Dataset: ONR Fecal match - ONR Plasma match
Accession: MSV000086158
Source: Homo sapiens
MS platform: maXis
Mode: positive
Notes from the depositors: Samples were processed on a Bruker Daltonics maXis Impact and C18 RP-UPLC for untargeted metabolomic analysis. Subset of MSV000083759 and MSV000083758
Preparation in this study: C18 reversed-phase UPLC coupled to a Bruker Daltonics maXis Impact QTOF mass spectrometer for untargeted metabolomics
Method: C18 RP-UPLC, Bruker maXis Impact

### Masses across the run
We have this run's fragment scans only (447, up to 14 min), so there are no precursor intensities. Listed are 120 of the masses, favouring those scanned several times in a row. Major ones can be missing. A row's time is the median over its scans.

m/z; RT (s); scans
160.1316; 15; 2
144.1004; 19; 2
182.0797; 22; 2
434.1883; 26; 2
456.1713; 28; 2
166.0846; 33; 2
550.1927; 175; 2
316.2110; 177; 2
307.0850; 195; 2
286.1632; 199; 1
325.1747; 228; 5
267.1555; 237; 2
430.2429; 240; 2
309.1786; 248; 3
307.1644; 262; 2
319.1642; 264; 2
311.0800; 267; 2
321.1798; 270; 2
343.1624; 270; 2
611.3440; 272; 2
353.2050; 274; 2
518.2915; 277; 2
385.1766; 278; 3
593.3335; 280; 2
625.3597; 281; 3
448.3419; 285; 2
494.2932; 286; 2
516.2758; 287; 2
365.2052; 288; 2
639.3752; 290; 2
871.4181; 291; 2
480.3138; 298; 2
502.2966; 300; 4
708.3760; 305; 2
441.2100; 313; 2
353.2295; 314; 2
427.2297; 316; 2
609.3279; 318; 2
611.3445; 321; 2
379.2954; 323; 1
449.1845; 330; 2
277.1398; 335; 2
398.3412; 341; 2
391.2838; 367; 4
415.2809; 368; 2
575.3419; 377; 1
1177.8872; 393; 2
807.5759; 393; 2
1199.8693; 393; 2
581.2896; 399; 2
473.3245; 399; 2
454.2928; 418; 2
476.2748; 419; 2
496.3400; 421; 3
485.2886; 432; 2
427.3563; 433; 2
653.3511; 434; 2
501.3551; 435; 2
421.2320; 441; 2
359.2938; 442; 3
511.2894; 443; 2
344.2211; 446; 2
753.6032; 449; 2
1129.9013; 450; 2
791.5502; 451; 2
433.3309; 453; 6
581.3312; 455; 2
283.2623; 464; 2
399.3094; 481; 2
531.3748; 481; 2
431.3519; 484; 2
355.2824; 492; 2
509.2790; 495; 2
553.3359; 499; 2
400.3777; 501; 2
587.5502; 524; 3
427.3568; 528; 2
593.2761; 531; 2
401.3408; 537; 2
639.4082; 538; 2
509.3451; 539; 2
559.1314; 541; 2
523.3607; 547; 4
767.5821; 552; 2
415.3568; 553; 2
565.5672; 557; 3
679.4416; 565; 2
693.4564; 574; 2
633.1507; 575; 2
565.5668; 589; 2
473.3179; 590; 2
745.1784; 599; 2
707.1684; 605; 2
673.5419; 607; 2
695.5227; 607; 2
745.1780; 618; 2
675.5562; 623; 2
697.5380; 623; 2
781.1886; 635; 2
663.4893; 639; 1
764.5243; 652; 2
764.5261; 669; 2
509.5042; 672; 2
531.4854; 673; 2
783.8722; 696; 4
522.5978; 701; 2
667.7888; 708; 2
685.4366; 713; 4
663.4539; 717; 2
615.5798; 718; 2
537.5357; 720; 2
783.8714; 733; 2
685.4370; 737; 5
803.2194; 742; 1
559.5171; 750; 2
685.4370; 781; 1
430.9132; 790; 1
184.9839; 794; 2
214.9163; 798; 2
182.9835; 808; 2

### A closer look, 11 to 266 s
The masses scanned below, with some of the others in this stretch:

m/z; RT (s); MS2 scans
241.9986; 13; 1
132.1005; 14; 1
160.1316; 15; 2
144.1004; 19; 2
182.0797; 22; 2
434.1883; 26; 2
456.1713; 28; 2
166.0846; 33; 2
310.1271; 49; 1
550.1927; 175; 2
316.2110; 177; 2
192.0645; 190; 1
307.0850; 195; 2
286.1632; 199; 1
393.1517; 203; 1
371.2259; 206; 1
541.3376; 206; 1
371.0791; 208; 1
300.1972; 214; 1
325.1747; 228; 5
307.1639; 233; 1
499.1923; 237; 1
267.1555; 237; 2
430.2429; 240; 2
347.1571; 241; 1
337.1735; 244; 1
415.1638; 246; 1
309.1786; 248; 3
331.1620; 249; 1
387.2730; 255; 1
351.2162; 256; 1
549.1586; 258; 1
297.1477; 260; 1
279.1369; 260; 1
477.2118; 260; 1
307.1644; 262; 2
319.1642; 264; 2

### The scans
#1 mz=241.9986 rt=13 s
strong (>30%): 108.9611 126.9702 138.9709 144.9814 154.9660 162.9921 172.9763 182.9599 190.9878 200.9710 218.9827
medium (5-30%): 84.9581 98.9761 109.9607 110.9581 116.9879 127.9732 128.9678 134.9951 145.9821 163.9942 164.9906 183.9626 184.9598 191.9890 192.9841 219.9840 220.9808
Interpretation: Likely inorganic or metal-containing ion.

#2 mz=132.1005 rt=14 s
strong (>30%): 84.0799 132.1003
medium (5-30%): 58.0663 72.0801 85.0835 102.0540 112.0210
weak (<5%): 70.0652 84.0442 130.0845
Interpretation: Composition C6H14NO2+; not identified further.
Peak formulas, by exact mass:
  m/z 72.0801 C4H10N+ (C2H4O2 lost)
  m/z 84.0442 C4H6NO+
  m/z 84.0799 C5H10N+ (CH4O2 lost)
  m/z 102.0540 C4H8NO2+ (C2H6 lost)
  m/z 132.1003 precursor

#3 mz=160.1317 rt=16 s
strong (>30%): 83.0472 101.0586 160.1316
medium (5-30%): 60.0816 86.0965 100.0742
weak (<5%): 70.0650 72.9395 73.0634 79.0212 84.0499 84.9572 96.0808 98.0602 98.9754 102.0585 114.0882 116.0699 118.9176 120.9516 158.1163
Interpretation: Composition C8H18NO2+; not identified further.
Peak formulas, by exact mass:
  m/z 70.0650 C4H8N+ (C4H10O2 lost)
  m/z 73.0634 C4H9O+ (C4H9NO lost)
  m/z 83.0472 C5H7O+
  m/z 86.0965 C5H12N+ (C3H6O2 lost)
  m/z 96.0808 C6H10N+
  m/z 98.0602 C5H8NO+
  m/z 100.0742 C5H10NO+ (C3H8O lost)
  m/z 101.0586 C5H9O2+ (C3H9N lost)
  m/z 116.0699 C5H10NO2+ (C3H8 lost)
  m/z 160.1316 precursor

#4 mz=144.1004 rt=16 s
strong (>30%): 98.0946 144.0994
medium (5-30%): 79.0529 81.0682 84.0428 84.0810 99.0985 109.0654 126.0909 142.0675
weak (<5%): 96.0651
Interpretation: Ion formula probably C7H14NO2+.
Peak formulas, by exact mass:
  m/z 79.0529 C6H7+
  m/z 81.0682 C6H9+ (CH5NO2 lost)
  m/z 84.0428 C4H6NO+ (C3H8O lost)
  m/z 84.0810 C5H10N+ (C2H4O2 lost)
  m/z 98.0946 C6H12N+ (CH2O2 lost)
  m/z 126.0909 C7H12NO+ (H2O lost)
  m/z 144.0994 precursor

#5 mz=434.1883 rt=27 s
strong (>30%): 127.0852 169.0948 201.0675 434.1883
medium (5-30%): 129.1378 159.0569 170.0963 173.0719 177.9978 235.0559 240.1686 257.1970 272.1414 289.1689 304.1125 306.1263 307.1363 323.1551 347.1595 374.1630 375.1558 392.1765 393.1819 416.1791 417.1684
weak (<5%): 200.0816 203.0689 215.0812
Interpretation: C17H32N5O4S2+; most likely C17H31N5O4S2 as [M+H]+. No structure assigned. This scan alone may not settle the call.
Peak formulas, by exact mass:
  m/z 127.0852 C6H11N2O+
  m/z 129.1378 C7H17N2+
  m/z 159.0569 C6H11N2OS+
  m/z 169.0948 C8H13N2O2+
  m/z 173.0719 C7H13N2OS+
  m/z 203.0689 C12H11O3+
  m/z 240.1686 C12H22N3O2+ (C5H10N2O2S2 lost)
  m/z 272.1414 C12H22N3O2S+ (C5H10N2O2S lost)
  m/z 304.1125 C12H22N3O2S2+ (C5H10N2O2 lost)
  m/z 307.1363 C14H27O3S2+ (C3H5N5O lost)
  m/z 323.1551 C12H27N4O2S2+ (C5H5NO2 lost)
  m/z 374.1630 C15H28N5O2S2+ (C2H4O2 lost)
  m/z 392.1765 C15H30N5O3S2+ (C2H2O lost)
  m/z 434.1883 precursor

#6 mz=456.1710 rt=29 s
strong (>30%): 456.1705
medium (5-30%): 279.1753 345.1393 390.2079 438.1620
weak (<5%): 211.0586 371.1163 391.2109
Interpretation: Elutes with scan 5, and the two masses fit one molecule, C17H31N5O4S2, as [M+H]+ there and [M+Na]+ here. The ion is then C17H31N5NaO4S2+.
Peak formulas, by exact mass:
  m/z 279.1753 C12H24N4NaO2+ (C5H7NO2S2 lost)
  m/z 345.1393 C14H25N4O2S2+ (C3H6NNaO2 lost)
  m/z 390.2079 C17H29N5NaO4+ (H2S2 lost)
  m/z 456.1705 precursor

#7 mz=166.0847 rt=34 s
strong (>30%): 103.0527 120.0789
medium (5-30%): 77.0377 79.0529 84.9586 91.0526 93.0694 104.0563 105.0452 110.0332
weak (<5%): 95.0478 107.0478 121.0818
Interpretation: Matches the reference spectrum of Phenylalanine. Formula C9H11NO2, ion [M+H]+, structure NC(Cc1ccccc1)C(=O)O.
Peak formulas, by exact mass:
  m/z 79.0529 C6H7+ from *c1ccccc1
  m/z 91.0526 C7H7+ benzyl/tropylium
  m/z 93.0694 C7H9+ from *Cc1ccccc1
  m/z 95.0478 C6H7O+ (C3H5NO lost)
  m/z 103.0527 C8H7+ (CH5NO2 lost)
  m/z 107.0478 C7H7O+ (C2H5NO lost)
  m/z 120.0789 C8H10N+ phenylalanine immonium

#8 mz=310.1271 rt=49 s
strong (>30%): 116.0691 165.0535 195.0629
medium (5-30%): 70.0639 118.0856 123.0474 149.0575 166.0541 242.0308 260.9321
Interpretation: Ion formula probably C15H20NO6+.
Peak formulas, by exact mass:
  m/z 70.0639 C4H8N+
  m/z 116.0691 C5H10NO2+ (C10H10O4 lost)
  m/z 118.0856 C5H12NO2+ (C10H8O4 lost)
  m/z 149.0575 C9H9O2+ (C6H11NO4 lost)
  m/z 165.0535 C9H9O3+ (C6H11NO3 lost)
  m/z 195.0629 C10H11O4+ (C5H9NO2 lost)

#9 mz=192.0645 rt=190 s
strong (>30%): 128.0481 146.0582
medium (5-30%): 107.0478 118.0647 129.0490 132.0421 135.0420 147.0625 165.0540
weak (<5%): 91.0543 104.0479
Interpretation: Neutral formula C10H9NO3 ([M+H]+); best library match (2-oxo-2,3-dihydro-1H-indol-3-yl)acetic acid, SMILES O=C(O)CC1C(O)=Nc2ccccc21. Alternative with the same formula: 2-oxo-1,2,3,4-tetrahydroquinoline-4-carboxylic acid (O=C1CC(C(=O)O)c2ccccc2N1).
Peak formulas, by exact mass:
  m/z 91.0543 C7H7+ (C3H3NO3 lost)
  m/z 104.0479 C7H6N+ (C3H4O3 lost)
  m/z 118.0647 C8H8N+ (C2H2O3 lost)
  m/z 128.0481 C9H6N+ (CH2O2 + H2O lost)
  m/z 132.0421 C8H6NO+ (C2H4O2 lost)
  m/z 146.0582 C9H8NO+ (CH2O2 lost)

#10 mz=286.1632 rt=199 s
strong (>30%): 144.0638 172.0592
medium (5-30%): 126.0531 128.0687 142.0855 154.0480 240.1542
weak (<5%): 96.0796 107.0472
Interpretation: C14H24NO5+; most likely C14H23NO5 as [M+H]+. No structure assigned.
Peak formulas, by exact mass:
  m/z 96.0796 C6H10N+ (C8H14O5 lost)
  m/z 107.0472 C7H7O+ (C7H17NO4 lost)
  m/z 126.0531 C6H8NO2+ (C8H16O3 lost)
  m/z 128.0687 C6H10NO2+ (C8H14O3 lost)
  m/z 142.0855 C7H12NO2+ (C7H12O3 lost)
  m/z 144.0638 C6H10NO3+ (C8H14O2 lost)
  m/z 154.0480 C7H8NO3+ (C7H16O2 lost)
  m/z 172.0592 C7H10NO4+ (C7H14O lost)

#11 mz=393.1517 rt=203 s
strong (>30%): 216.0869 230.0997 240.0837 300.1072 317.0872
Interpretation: Tentatively COC(=O)NC(C(=O)OC)C(O)Cc1c(C)nc2n(C)c3nc[nH]c3c(=O)n12 (C16H20N6O6, [M+H]+). This scan alone may not settle the call.
Peak formulas, by exact mass:
  m/z 216.0869 C10H10N5O+ (C6H11NO5 lost)
  m/z 230.0997 C10H16NO5+ (C6H5N5O lost)
  m/z 240.0837 C11H14NO5+ (C5H7N5O lost)
  m/z 300.1072 C14H14N5O3+ (C2H7NO3 lost)
Possible structures for C16H20N6O6 [M+H]+ (probability):
  COC(=O)NC(C(=O)OC)C(O)Cc1c(C)nc2n(C)c3nc[nH]c3c(=O)n12 (0.60)
  not listed (0.40)

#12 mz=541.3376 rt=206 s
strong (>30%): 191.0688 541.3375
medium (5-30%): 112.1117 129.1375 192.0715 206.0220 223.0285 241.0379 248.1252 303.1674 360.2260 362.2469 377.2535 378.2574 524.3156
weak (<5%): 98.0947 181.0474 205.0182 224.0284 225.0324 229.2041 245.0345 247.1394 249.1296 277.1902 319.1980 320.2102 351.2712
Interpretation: C30H45N4O5+; most likely C30H44N4O5 as [M+H]+. No structure assigned.
Peak formulas, by exact mass:
  m/z 98.0947 C6H12N+
  m/z 112.1117 C7H14N+
  m/z 129.1375 C7H17N2+
  m/z 181.0474 C9H9O4+
  m/z 191.0688 C11H11O3+
  m/z 224.0284 C8H6N3O5+
  m/z 248.1252 C14H18NO3+
  m/z 277.1902 C16H25N2O2+
  m/z 303.1674 C17H23N2O3+
  m/z 319.1980 C18H27N2O3+
  m/z 320.2102 C21H26N3+
  m/z 351.2712 C19H35N4O2+ (C11H10O3 lost)
  m/z 360.2260 C20H30N3O3+ (C10H15NO2 lost)
  m/z 362.2469 C25H32NO+ (C5H13N3O4 lost)
  m/z 541.3375 precursor

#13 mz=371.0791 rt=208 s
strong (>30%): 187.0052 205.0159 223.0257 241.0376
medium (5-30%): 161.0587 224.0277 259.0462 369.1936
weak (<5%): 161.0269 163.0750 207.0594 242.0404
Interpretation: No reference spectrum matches. Candidate ion formulas, none certain: C17H15N4O4S+, score 0.08.

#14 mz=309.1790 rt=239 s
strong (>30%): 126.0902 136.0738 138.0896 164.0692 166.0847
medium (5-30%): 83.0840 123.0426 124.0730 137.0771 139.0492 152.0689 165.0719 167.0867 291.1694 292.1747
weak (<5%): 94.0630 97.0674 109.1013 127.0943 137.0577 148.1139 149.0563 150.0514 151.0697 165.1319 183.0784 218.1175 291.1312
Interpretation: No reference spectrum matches. Candidate ion formulas, none certain: C16H25N2O4+, score 0.70. If right, neutral C16H24N2O4, [M+H]+. Assuming C16H25N2O4+: fragments: 291.1694 C16H23N2O3+, 166.0847 C9H12NO2+, 164.0692 C9H10NO2+, 152.0689 C8H10NO2+, 139.0492 C6H7N2O2+, 138.0896 C8H12NO+, 136.0738 C8H10NO+, 126.0902 C7H12NO+, 123.0426 C7H7O2+, 83.0840 C6H11+.

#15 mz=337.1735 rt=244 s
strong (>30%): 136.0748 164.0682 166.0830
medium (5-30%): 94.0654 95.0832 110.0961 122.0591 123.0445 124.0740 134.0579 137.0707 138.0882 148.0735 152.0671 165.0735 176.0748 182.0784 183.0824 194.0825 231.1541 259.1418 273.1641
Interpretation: Ion formula probably C17H25N2O5+.
Peak formulas, by exact mass:
  m/z 94.0654 C6H8N+
  m/z 110.0961 C7H12N+
  m/z 122.0591 C7H8NO+
  m/z 124.0740 C7H10NO+
  m/z 134.0579 C8H8NO+
  m/z 136.0748 C8H10NO+
  m/z 137.0707 C7H9N2O+
  m/z 148.0735 C9H10NO+ (C8H15NO4 lost)
  m/z 164.0682 C9H10NO2+ (C8H15NO3 lost)
  m/z 182.0784 C9H12NO3+ (C8H13NO2 lost)
  m/z 259.1418 C15H19N2O2+ (C2H6O3 lost)

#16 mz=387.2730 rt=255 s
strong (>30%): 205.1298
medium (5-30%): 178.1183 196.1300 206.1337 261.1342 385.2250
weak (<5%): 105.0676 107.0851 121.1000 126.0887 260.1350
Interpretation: Composition C20H36N4NaO2+; not identified further.
Peak formulas, by exact mass:
  m/z 178.1183 C9H17NNaO+
  m/z 205.1298 C10H18N2NaO+ (C10H18N2O lost)

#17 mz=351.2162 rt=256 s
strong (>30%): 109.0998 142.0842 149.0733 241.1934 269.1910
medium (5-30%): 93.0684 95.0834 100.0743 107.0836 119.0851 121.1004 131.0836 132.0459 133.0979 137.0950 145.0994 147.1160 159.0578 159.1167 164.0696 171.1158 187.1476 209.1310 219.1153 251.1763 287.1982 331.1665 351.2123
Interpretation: C20H31O5+; most likely C20H30O5 as [M+H]+. No structure assigned.
Peak formulas, by exact mass:
  m/z 93.0684 C7H9+
  m/z 95.0834 C7H11+
  m/z 107.0836 C8H11+
  m/z 109.0998 C8H13+
  m/z 119.0851 C9H11+
  m/z 121.1004 C9H13+
  m/z 131.0836 C10H11+
  m/z 137.0950 C9H13O+
  m/z 145.0994 C11H13+
  m/z 147.1160 C11H15+
  m/z 159.1167 C12H15+ (C8H16O5 lost)
  m/z 171.1158 C13H15+ (C7H16O5 lost)
  m/z 187.1476 C14H19+ (C6H12O5 lost)
  m/z 219.1153 C17H15+
  m/z 241.1934 C18H25+ (C2H6O5 lost)
  m/z 251.1763 C19H23+
  m/z 287.1982 C19H27O2+ (CH2O2 + H2O lost)
  m/z 351.2123 precursor

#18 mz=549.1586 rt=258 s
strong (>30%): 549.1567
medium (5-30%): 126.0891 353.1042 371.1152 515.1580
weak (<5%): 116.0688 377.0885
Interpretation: Composition C24H30NaO13+; not identified further. Another ion of the same compound would help confirm this.

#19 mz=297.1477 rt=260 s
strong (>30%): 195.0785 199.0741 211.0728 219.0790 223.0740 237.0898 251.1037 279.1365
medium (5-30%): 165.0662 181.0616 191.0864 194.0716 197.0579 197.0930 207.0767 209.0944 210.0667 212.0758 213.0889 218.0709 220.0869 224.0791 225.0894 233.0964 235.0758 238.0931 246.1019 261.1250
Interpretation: Composition C19H21O3+; not identified further.
Peak formulas, by exact mass:
  m/z 195.0785 C14H11O+ (C5H10O2 lost)
  m/z 197.0579 C13H9O2+ (C6H12O lost)
  m/z 197.0930 C14H13O+ (C5H8O2 lost)
  m/z 199.0741 C13H11O2+ (C6H10O lost)
  m/z 209.0944 C15H13O+ (C4H8O2 lost)
  m/z 211.0728 C14H11O2+ (C5H10O lost)
  m/z 213.0889 C14H13O2+ (C5H8O lost)
  m/z 219.0790 C16H11O+
  m/z 223.0740 C15H11O2+ (C4H10O lost)
  m/z 225.0894 C15H13O2+ (C4H8O lost)
  m/z 237.0898 C16H13O2+ (C3H8O lost)
  m/z 251.1037 C17H15O2+ (C2H6O lost)
  m/z 261.1250 C19H17O+ (2 H2O lost)
  m/z 279.1365 C19H19O2+ (H2O lost)

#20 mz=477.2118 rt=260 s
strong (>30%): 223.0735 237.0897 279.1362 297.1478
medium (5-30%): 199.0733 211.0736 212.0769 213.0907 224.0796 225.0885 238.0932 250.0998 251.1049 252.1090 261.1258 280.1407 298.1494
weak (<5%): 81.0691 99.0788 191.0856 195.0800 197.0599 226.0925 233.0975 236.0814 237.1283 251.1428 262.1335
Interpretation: C25H33O9+; most likely C25H32O9 as [M+H]+. No structure assigned.
Peak formulas, by exact mass:
  m/z 99.0788 C6H11O+
  m/z 199.0733 C13H11O2+
  m/z 211.0736 C14H11O2+
  m/z 213.0907 C14H13O2+
  m/z 223.0735 C15H11O2+
  m/z 225.0885 C15H13O2+
  m/z 237.0897 C16H13O2+
  m/z 251.1049 C17H15O2+
  m/z 251.1428 C18H19O+
  m/z 261.1258 C19H17O+
  m/z 279.1362 C19H19O2+ (C6H14O7 lost)
  m/z 297.1478 C19H21O3+ (C6H12O6 lost)

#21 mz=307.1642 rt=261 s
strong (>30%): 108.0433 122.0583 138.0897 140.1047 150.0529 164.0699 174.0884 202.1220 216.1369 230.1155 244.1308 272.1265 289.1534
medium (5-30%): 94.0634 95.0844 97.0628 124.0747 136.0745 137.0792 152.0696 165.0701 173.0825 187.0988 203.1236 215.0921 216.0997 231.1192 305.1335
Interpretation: C16H23N2O4+; most likely C16H22N2O4 as [M+H]+. No structure assigned.
Peak formulas, by exact mass:
  m/z 94.0634 C6H8N+
  m/z 95.0844 C7H11+
  m/z 97.0628 C6H9O+
  m/z 108.0433 C6H6NO+ (C10H17NO3 lost)
  m/z 122.0583 C7H8NO+ (C9H15NO3 lost)
  m/z 124.0747 C7H10NO+ (C9H13NO3 lost)
  m/z 136.0745 C8H10NO+ (C8H13NO3 lost)
  m/z 138.0897 C8H12NO+ (C8H11NO3 lost)
  m/z 140.1047 C8H14NO+ (C8H9NO3 lost)
  m/z 150.0529 C8H8NO2+ (C8H15NO2 lost)
  m/z 152.0696 C8H10NO2+ (C8H13NO2 lost)
  m/z 164.0699 C9H10NO2+ (C7H13NO2 lost)
  m/z 202.1220 C13H16NO+ (C3H7NO3 lost)
  m/z 216.0997 C13H14NO2+ (C3H9NO2 lost)
  m/z 216.1369 C14H18NO+ (C2H5NO3 lost)
  m/z 230.1155 C14H16NO2+ (C2H7NO2 lost)
  m/z 244.1308 C15H18NO2+ (CH5NO2 lost)
  m/z 272.1265 C16H18NO3+ (H2O + NH3 lost)
  m/z 289.1534 C16H21N2O3+ (H2O lost)

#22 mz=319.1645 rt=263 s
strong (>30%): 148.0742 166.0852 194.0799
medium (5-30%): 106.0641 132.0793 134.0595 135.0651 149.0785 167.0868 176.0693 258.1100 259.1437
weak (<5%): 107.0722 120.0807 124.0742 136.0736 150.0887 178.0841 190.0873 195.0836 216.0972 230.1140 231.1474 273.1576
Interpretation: C17H23N2O4+; most likely C17H22N2O4 as [M+H]+. No structure assigned.
Peak formulas, by exact mass:
  m/z 106.0641 C7H8N+
  m/z 132.0793 C9H10N+ (C8H13NO4 lost)
  m/z 134.0595 C8H8NO+ (C9H15NO3 lost)
  m/z 136.0736 C8H10NO+ (C9H13NO3 lost)
  m/z 148.0742 C9H10NO+ (C8H13NO3 lost)
  m/z 166.0852 C9H12NO2+ (C8H11NO2 lost)
  m/z 176.0693 C10H10NO2+ (C7H13NO2 lost)
  m/z 194.0799 C10H12NO3+ (C7H11NO lost)
  m/z 258.1100 C15H16NO3+ (C2H7NO lost)
  m/z 259.1437 C15H19N2O2+ (C2H4O2 lost)
  m/z 273.1576 C16H21N2O2+ (CH2O2 lost)

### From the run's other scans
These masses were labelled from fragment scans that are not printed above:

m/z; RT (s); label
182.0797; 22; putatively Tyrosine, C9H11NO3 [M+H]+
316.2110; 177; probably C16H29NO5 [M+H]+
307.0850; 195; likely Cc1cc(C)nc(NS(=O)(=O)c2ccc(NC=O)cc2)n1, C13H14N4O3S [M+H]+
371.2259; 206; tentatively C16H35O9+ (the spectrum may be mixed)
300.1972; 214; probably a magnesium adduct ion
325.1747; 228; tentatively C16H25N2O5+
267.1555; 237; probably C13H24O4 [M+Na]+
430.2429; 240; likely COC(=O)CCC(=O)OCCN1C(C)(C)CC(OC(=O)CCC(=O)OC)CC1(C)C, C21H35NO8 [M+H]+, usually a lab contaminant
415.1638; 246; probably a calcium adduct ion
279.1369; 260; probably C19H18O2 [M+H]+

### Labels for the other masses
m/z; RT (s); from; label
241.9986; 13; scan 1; probably an inorganic or metal-containing ion
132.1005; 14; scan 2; C6H14NO2+
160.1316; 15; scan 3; C8H18NO2+
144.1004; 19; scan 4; tentatively C7H14NO2+
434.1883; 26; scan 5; probably C17H31N5O4S2 [M+H]+
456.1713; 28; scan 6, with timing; probably [M+Na]+ of the molecule that gives 434.1883 (C17H31N5O4S2)
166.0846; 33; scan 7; putatively Phenylalanine, C9H11NO2 [M+H]+
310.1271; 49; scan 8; tentatively C15H20NO6+
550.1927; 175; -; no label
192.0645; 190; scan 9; putatively (2-oxo-2,3-dihydro-1H-indol-3-yl)acetic acid or an isomer, C10H9NO3 [M+H]+
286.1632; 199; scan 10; probably C14H23NO5 [M+H]+
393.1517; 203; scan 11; tentatively COC(=O)NC(C(=O)OC)C(O)Cc1c(C)nc2n(C)c3nc[nH]c3c(=O)n12, C16H20N6O6 [M+H]+
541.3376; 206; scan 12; probably C30H44N4O5 [M+H]+
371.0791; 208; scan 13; no label
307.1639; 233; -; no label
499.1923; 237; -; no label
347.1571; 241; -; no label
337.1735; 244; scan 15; tentatively C17H25N2O5+
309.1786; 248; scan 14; no label
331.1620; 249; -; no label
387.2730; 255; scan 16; C20H36N4NaO2+
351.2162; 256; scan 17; probably C20H30O5 [M+H]+
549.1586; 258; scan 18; probably C24H30NaO13+
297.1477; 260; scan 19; C19H21O3+
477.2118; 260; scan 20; probably C25H32O9 [M+H]+
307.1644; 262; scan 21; probably C16H22N2O4 [M+H]+
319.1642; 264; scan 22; probably C17H22N2O4 [M+H]+

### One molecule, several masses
- At 26 s, 2 masses probably come from one molecule, C17H31N5O4S2: 434.1883 [M+H]+ and 456.1713 [M+Na]+.